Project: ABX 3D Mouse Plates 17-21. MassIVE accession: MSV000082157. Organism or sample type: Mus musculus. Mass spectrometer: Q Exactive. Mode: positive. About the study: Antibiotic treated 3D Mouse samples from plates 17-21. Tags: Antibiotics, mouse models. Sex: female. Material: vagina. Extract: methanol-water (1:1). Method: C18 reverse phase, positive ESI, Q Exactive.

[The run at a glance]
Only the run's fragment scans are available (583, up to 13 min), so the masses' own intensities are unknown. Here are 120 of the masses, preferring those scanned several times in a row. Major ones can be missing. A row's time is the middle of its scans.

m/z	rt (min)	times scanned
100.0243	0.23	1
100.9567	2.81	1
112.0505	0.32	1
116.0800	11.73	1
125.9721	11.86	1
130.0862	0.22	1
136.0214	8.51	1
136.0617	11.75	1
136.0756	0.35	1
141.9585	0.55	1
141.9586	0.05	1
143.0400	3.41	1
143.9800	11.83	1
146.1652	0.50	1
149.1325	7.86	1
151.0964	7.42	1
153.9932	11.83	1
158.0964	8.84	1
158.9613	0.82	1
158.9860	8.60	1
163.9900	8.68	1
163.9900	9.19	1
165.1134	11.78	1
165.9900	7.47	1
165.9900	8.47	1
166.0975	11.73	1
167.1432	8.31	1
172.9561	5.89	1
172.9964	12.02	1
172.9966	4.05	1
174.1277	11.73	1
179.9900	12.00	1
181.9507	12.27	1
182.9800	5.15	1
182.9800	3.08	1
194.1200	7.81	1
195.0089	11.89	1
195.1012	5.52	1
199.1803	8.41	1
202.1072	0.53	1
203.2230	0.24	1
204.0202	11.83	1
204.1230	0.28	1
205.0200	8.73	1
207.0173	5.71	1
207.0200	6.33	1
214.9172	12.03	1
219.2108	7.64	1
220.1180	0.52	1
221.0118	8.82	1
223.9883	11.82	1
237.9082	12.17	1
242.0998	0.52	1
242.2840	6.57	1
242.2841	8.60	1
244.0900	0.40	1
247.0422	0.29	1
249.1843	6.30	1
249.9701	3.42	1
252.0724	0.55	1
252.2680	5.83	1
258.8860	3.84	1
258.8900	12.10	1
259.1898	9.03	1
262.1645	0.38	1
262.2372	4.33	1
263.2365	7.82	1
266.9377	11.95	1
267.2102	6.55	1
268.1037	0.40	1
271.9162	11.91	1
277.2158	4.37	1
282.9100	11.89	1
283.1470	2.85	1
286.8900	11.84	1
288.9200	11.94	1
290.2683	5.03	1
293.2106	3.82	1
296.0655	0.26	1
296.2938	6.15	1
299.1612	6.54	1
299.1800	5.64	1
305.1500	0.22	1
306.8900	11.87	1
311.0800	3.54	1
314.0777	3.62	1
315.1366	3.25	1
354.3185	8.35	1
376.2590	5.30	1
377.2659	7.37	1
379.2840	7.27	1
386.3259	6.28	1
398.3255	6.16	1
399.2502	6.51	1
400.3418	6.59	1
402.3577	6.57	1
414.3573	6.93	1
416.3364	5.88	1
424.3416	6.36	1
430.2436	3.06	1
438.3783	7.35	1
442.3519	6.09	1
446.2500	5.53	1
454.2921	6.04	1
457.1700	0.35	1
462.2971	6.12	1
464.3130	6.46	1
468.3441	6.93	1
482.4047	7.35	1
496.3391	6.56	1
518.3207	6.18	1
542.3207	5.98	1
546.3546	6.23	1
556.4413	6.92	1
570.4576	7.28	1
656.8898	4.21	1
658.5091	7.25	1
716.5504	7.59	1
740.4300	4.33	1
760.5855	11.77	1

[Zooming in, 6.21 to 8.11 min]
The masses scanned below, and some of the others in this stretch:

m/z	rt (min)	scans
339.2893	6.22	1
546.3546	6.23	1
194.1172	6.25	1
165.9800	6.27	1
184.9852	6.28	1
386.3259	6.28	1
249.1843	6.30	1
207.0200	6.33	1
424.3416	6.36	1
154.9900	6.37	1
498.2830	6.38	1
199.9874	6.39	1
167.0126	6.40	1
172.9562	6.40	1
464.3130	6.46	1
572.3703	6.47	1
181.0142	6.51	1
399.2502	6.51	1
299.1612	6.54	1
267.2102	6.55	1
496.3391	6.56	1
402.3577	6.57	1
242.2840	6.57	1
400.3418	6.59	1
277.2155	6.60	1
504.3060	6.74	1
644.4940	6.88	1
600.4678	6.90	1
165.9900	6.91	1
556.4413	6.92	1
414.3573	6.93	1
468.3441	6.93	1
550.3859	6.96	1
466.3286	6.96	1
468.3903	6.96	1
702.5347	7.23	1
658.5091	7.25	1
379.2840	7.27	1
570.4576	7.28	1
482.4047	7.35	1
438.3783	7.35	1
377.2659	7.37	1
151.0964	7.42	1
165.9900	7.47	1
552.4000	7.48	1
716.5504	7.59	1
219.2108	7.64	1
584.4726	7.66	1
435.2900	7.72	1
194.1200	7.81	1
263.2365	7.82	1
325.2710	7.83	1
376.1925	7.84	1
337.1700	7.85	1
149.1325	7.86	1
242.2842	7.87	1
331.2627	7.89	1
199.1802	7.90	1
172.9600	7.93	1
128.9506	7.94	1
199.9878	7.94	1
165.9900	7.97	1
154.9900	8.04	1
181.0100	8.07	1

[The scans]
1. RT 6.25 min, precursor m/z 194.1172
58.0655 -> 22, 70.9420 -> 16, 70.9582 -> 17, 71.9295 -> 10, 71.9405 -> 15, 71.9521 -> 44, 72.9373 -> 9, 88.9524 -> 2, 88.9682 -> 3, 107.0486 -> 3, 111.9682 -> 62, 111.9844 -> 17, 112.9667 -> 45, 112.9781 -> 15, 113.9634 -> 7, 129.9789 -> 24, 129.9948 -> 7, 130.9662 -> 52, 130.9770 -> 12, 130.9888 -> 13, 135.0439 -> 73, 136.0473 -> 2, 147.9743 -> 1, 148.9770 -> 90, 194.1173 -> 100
The ion is C11H16NO2+. Some main peaks are unassigned, so the spectrum may be mixed.

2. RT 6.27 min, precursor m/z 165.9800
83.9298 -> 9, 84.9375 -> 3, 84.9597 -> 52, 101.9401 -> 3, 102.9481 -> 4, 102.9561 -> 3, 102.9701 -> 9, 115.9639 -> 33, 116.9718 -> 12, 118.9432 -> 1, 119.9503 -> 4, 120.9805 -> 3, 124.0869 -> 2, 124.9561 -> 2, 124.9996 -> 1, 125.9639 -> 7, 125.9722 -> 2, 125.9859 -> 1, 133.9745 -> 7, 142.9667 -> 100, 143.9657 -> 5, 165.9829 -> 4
Reads as inorganic or metal-containing ion.

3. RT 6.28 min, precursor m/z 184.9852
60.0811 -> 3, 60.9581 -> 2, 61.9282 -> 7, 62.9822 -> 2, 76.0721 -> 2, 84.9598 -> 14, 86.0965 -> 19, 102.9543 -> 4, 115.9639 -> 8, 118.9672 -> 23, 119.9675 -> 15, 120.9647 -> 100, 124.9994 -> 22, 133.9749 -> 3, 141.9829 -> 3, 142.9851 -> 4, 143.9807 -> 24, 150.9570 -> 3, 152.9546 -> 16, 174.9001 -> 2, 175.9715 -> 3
Reads as inorganic or metal-containing ion.

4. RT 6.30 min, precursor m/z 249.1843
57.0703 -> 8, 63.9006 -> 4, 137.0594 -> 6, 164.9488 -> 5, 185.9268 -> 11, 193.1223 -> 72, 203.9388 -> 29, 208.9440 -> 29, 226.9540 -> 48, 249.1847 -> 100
Likely 3',5'-Bis(tert-butyl)-4'-hydroxyacetophenone, CC(=O)c1cc(C(C)(C)C)c(O)c(C(C)(C)C)c1 (C16H24O2, [M+H]+).

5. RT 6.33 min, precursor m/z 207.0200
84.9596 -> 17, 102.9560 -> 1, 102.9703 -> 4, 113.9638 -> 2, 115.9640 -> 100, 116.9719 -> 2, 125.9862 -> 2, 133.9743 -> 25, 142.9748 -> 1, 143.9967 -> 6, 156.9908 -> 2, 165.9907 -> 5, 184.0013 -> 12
Reads as inorganic or metal-containing ion.

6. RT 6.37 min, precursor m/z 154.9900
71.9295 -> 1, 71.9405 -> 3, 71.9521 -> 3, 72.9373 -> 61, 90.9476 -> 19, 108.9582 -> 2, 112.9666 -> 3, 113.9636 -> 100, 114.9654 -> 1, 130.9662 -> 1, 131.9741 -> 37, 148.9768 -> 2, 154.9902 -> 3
Reads as inorganic or metal-containing ion.

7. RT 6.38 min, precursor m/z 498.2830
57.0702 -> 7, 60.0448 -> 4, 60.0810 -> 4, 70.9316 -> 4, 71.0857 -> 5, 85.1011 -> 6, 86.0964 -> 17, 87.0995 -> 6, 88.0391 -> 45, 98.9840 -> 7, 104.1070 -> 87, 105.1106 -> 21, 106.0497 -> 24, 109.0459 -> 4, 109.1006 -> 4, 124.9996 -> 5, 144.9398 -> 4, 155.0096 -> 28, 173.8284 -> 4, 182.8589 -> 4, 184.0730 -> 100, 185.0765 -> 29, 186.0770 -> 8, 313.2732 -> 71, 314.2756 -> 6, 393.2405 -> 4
Probably LPS 16:0, C22H44NO9P, as [M+H]+. This scan alone may not settle the call.
Assigned peaks: 393.2405 C19H38O6P+; 313.2732 C19H37O3+; 184.0730 C5H15NO4P+; 155.0096 C3H8O5P+; 124.9996 C2H6O4P+; 106.0497 C3H8NO3+; 104.1070 C5H14NO+; 98.9840 H4O4P+; 88.0391 C3H6NO2+; 86.0964 C5H12N+; 85.1011 C6H13+; 71.0857 C5H11+; 60.0810 C3H10N+; 60.0448 C2H6NO+; 57.0702 C4H9+

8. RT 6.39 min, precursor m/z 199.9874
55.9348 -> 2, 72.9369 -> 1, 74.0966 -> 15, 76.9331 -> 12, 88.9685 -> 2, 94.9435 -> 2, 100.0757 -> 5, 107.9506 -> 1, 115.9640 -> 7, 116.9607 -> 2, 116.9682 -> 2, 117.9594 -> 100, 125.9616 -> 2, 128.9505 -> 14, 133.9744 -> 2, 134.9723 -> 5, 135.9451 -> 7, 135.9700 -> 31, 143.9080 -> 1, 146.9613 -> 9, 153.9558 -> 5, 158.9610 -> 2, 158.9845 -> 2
Reads as inorganic or metal-containing ion.

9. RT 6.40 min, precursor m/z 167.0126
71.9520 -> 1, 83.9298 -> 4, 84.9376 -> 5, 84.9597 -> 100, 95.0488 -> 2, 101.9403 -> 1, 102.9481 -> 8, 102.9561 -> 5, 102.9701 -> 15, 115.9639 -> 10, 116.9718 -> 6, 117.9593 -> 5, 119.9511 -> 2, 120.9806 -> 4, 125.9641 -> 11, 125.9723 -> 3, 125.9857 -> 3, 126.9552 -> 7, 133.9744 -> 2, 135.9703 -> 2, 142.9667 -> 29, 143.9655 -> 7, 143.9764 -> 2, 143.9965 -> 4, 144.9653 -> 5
Reads as inorganic or metal-containing ion.

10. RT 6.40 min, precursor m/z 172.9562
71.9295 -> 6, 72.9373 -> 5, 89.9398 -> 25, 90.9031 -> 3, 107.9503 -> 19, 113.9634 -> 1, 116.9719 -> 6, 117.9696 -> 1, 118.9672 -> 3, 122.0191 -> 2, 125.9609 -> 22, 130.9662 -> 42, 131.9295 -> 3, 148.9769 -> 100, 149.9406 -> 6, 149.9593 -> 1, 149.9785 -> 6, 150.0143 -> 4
Reads as inorganic or metal-containing ion.

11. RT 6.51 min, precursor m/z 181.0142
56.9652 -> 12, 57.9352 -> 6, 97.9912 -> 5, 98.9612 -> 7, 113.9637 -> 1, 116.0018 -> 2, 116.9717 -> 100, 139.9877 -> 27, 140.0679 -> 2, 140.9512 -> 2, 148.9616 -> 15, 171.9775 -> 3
Reads as inorganic or metal-containing ion.

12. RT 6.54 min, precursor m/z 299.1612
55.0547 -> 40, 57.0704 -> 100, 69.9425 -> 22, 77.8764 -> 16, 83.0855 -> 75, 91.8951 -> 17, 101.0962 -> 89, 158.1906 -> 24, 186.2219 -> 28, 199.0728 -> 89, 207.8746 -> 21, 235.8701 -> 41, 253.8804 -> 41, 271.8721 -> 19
Likely Bis(2-butoxyethyl) hydrogen phosphate, CCCCOCCOP(=O)(O)OCCOCCCC (C12H27O6P, [M+H]+).
Structure candidates for C12H27O6P [M+H]+, most likely first: Bis(2-butoxyethyl) hydrogen phosphate, CCCCOCCOP(=O)(O)OCCOCCCC, p=87%; something else, p=13%
Assigned peaks: 199.0728 C6H16O5P+ (piece *OP(=O)(O)OCCOCCCC); 101.0962 C6H13O+ (piece *CCOCCCC); 83.0855 C6H11+; 57.0704 C4H9+ (piece *CCCC); 55.0547 C4H7+

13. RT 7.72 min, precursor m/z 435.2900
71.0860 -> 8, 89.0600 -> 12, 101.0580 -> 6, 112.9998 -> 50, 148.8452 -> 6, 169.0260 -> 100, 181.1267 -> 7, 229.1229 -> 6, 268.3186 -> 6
Unassigned.

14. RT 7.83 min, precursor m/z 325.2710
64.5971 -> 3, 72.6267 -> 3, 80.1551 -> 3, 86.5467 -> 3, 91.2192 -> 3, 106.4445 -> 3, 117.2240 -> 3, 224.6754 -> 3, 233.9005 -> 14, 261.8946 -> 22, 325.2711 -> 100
The ion is C18H38NaO3+. This ion alone may not settle the call.

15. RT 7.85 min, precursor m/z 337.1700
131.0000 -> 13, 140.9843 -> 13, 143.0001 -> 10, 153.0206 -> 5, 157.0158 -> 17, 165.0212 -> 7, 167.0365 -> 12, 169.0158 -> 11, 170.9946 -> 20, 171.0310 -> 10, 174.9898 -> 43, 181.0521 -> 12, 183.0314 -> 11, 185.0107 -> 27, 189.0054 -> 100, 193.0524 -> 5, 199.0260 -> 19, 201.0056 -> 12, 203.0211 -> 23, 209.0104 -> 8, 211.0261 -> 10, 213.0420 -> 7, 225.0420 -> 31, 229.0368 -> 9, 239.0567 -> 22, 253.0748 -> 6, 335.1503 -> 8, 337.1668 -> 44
Probably not a sample metabolite as such: nickel adduct ion, NiC15H35O2S+.

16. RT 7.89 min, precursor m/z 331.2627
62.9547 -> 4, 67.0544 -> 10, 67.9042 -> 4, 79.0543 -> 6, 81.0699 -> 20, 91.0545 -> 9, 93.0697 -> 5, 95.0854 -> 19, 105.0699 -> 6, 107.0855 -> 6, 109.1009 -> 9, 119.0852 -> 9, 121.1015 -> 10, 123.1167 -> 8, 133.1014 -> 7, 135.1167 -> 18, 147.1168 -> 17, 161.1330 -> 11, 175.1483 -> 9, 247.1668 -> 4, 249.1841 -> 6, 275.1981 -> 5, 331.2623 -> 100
Tentatively the lipid FA 22:4;O (C22H36O3, [M+H-H2O]+).
Assigned peaks: 331.2623 C22H35O2+ (precursor); 249.1841 C16H25O2+; 175.1483 C13H19+; 161.1330 C12H17+; 147.1168 C11H15+; 135.1167 C10H15+; 133.1014 C10H13+; 123.1167 C9H15+; 121.1015 C9H13+; 119.0852 C9H11+; 109.1009 C8H13+; 107.0855 C8H11+; 105.0699 C8H9+; 95.0854 C7H11+; 93.0697 C7H9+; 91.0545 C7H7+; 81.0699 C6H9+; 79.0543 C6H7+; 67.0544 C5H7+

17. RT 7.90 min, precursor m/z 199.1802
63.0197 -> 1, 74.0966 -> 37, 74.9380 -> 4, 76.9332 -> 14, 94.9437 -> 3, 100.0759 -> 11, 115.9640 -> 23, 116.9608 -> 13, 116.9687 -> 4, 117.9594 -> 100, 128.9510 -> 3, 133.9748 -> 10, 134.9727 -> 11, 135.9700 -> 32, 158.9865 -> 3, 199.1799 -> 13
Ion C11H23N2O+, likely [M+H]+ of C11H22N2O; structure open. Some main peaks are unassigned, so the spectrum may be mixed.

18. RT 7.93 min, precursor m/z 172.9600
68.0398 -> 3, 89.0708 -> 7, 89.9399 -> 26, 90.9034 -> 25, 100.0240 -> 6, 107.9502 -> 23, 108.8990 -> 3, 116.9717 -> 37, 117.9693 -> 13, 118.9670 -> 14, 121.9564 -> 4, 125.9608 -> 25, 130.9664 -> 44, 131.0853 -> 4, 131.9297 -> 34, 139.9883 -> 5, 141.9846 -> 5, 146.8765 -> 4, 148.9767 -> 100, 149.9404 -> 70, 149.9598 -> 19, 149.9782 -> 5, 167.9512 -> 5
Reads as inorganic or metal-containing ion.

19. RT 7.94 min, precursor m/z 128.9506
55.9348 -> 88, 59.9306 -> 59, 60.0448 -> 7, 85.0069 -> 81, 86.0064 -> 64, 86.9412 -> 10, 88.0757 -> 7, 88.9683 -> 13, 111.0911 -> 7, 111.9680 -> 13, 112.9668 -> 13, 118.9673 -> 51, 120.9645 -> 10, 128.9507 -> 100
Reads as inorganic or metal-containing ion.

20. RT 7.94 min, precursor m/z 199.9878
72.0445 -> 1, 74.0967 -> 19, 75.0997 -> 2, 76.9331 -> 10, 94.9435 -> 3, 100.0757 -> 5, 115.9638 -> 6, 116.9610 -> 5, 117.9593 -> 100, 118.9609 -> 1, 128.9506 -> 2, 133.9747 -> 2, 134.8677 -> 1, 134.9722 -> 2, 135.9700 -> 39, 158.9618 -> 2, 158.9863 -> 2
Reads as inorganic or metal-containing ion.

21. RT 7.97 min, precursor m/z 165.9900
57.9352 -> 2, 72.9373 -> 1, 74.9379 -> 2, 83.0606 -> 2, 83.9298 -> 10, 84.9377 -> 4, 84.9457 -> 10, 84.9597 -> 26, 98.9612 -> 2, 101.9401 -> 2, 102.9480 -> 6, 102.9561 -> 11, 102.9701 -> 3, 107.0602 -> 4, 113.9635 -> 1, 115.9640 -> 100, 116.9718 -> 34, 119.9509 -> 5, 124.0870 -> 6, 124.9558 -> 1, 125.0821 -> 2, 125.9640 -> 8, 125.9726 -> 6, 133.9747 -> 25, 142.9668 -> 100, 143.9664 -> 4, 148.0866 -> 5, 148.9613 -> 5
Reads as inorganic or metal-containing ion.

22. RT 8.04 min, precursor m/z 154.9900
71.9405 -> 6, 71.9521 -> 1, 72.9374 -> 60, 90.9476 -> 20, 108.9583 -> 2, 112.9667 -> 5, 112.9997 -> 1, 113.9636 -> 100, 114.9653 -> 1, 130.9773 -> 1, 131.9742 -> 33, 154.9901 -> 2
Reads as inorganic or metal-containing ion.

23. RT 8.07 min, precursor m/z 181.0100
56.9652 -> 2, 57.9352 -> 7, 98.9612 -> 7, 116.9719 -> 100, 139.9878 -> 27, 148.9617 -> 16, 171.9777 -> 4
Reads as inorganic or metal-containing ion.

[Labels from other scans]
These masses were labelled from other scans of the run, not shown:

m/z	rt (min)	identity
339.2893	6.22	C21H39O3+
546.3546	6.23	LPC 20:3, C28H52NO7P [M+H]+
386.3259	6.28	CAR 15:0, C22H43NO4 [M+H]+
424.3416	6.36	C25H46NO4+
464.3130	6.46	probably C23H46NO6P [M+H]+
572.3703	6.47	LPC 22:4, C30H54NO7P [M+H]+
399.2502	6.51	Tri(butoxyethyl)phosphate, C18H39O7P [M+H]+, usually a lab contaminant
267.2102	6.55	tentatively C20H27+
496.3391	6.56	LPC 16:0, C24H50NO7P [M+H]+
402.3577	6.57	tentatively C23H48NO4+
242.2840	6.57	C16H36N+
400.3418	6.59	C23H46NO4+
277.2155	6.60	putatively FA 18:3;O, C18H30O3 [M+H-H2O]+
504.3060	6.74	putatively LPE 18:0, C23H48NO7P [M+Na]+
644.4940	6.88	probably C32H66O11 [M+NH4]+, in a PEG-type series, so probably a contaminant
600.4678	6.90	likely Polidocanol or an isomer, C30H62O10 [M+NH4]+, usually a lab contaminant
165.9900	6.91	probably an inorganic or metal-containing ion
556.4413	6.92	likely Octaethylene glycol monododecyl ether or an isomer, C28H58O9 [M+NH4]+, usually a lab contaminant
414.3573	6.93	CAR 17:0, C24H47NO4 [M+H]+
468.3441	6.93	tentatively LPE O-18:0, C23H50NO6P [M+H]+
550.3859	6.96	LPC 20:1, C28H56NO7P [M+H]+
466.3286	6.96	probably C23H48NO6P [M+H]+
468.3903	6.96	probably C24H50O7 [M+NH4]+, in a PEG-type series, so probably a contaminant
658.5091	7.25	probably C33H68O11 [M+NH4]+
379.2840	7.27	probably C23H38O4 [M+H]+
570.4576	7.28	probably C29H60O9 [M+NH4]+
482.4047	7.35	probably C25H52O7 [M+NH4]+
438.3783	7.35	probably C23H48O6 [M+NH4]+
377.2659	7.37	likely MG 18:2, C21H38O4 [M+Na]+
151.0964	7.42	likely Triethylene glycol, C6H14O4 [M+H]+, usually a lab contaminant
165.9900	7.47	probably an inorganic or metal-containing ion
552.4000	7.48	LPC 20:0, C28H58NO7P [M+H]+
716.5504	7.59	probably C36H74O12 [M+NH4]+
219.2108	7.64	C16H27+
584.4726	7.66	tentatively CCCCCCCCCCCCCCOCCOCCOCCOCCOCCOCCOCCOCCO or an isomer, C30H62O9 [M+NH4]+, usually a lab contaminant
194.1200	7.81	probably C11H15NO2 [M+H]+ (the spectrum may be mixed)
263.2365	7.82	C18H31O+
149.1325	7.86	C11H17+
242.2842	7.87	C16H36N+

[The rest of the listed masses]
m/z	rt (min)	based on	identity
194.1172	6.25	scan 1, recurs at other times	probably C11H16NO2+ (the spectrum may be mixed) (perhaps background, or a peak's tail)
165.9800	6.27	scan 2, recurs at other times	probably an inorganic or metal-containing ion (perhaps background, or a peak's tail)
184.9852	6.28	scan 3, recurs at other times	probably an inorganic or metal-containing ion (perhaps background, or a peak's tail)
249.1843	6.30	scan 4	likely 3',5'-Bis(tert-butyl)-4'-hydroxyacetophenone, C16H24O2 [M+H]+, usually a lab contaminant
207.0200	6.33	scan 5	probably an inorganic or metal-containing ion
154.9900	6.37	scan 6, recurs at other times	probably an inorganic or metal-containing ion (perhaps background, or a peak's tail)
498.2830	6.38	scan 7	likely LPS 16:0, C22H44NO9P [M+H]+
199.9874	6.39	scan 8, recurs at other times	probably an inorganic or metal-containing ion (perhaps background, or a peak's tail)
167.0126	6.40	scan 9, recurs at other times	probably an inorganic or metal-containing ion (perhaps background, or a peak's tail)
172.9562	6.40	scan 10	probably an inorganic or metal-containing ion
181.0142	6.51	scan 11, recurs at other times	probably an inorganic or metal-containing ion (perhaps background, or a peak's tail)
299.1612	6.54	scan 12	likely Bis(2-butoxyethyl) hydrogen phosphate, C12H27O6P [M+H]+, usually a lab contaminant
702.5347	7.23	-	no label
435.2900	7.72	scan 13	no label
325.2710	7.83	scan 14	probably C18H38NaO3+
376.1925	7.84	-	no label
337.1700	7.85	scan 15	probably a nickel adduct ion
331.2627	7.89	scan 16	tentatively FA 22:4;O, C22H36O3 [M+H-H2O]+
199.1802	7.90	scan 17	probably C11H22N2O [M+H]+ (the spectrum may be mixed)
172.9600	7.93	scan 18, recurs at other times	probably an inorganic or metal-containing ion (perhaps background, or a peak's tail)
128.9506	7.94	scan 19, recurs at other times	probably an inorganic or metal-containing ion (perhaps background, or a peak's tail)
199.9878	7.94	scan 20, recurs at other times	probably an inorganic or metal-containing ion (perhaps background, or a peak's tail)
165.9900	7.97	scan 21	probably an inorganic or metal-containing ion
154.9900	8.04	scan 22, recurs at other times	probably an inorganic or metal-containing ion (perhaps background, or a peak's tail)
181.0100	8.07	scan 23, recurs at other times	probably an inorganic or metal-containing ion (perhaps background, or a peak's tail)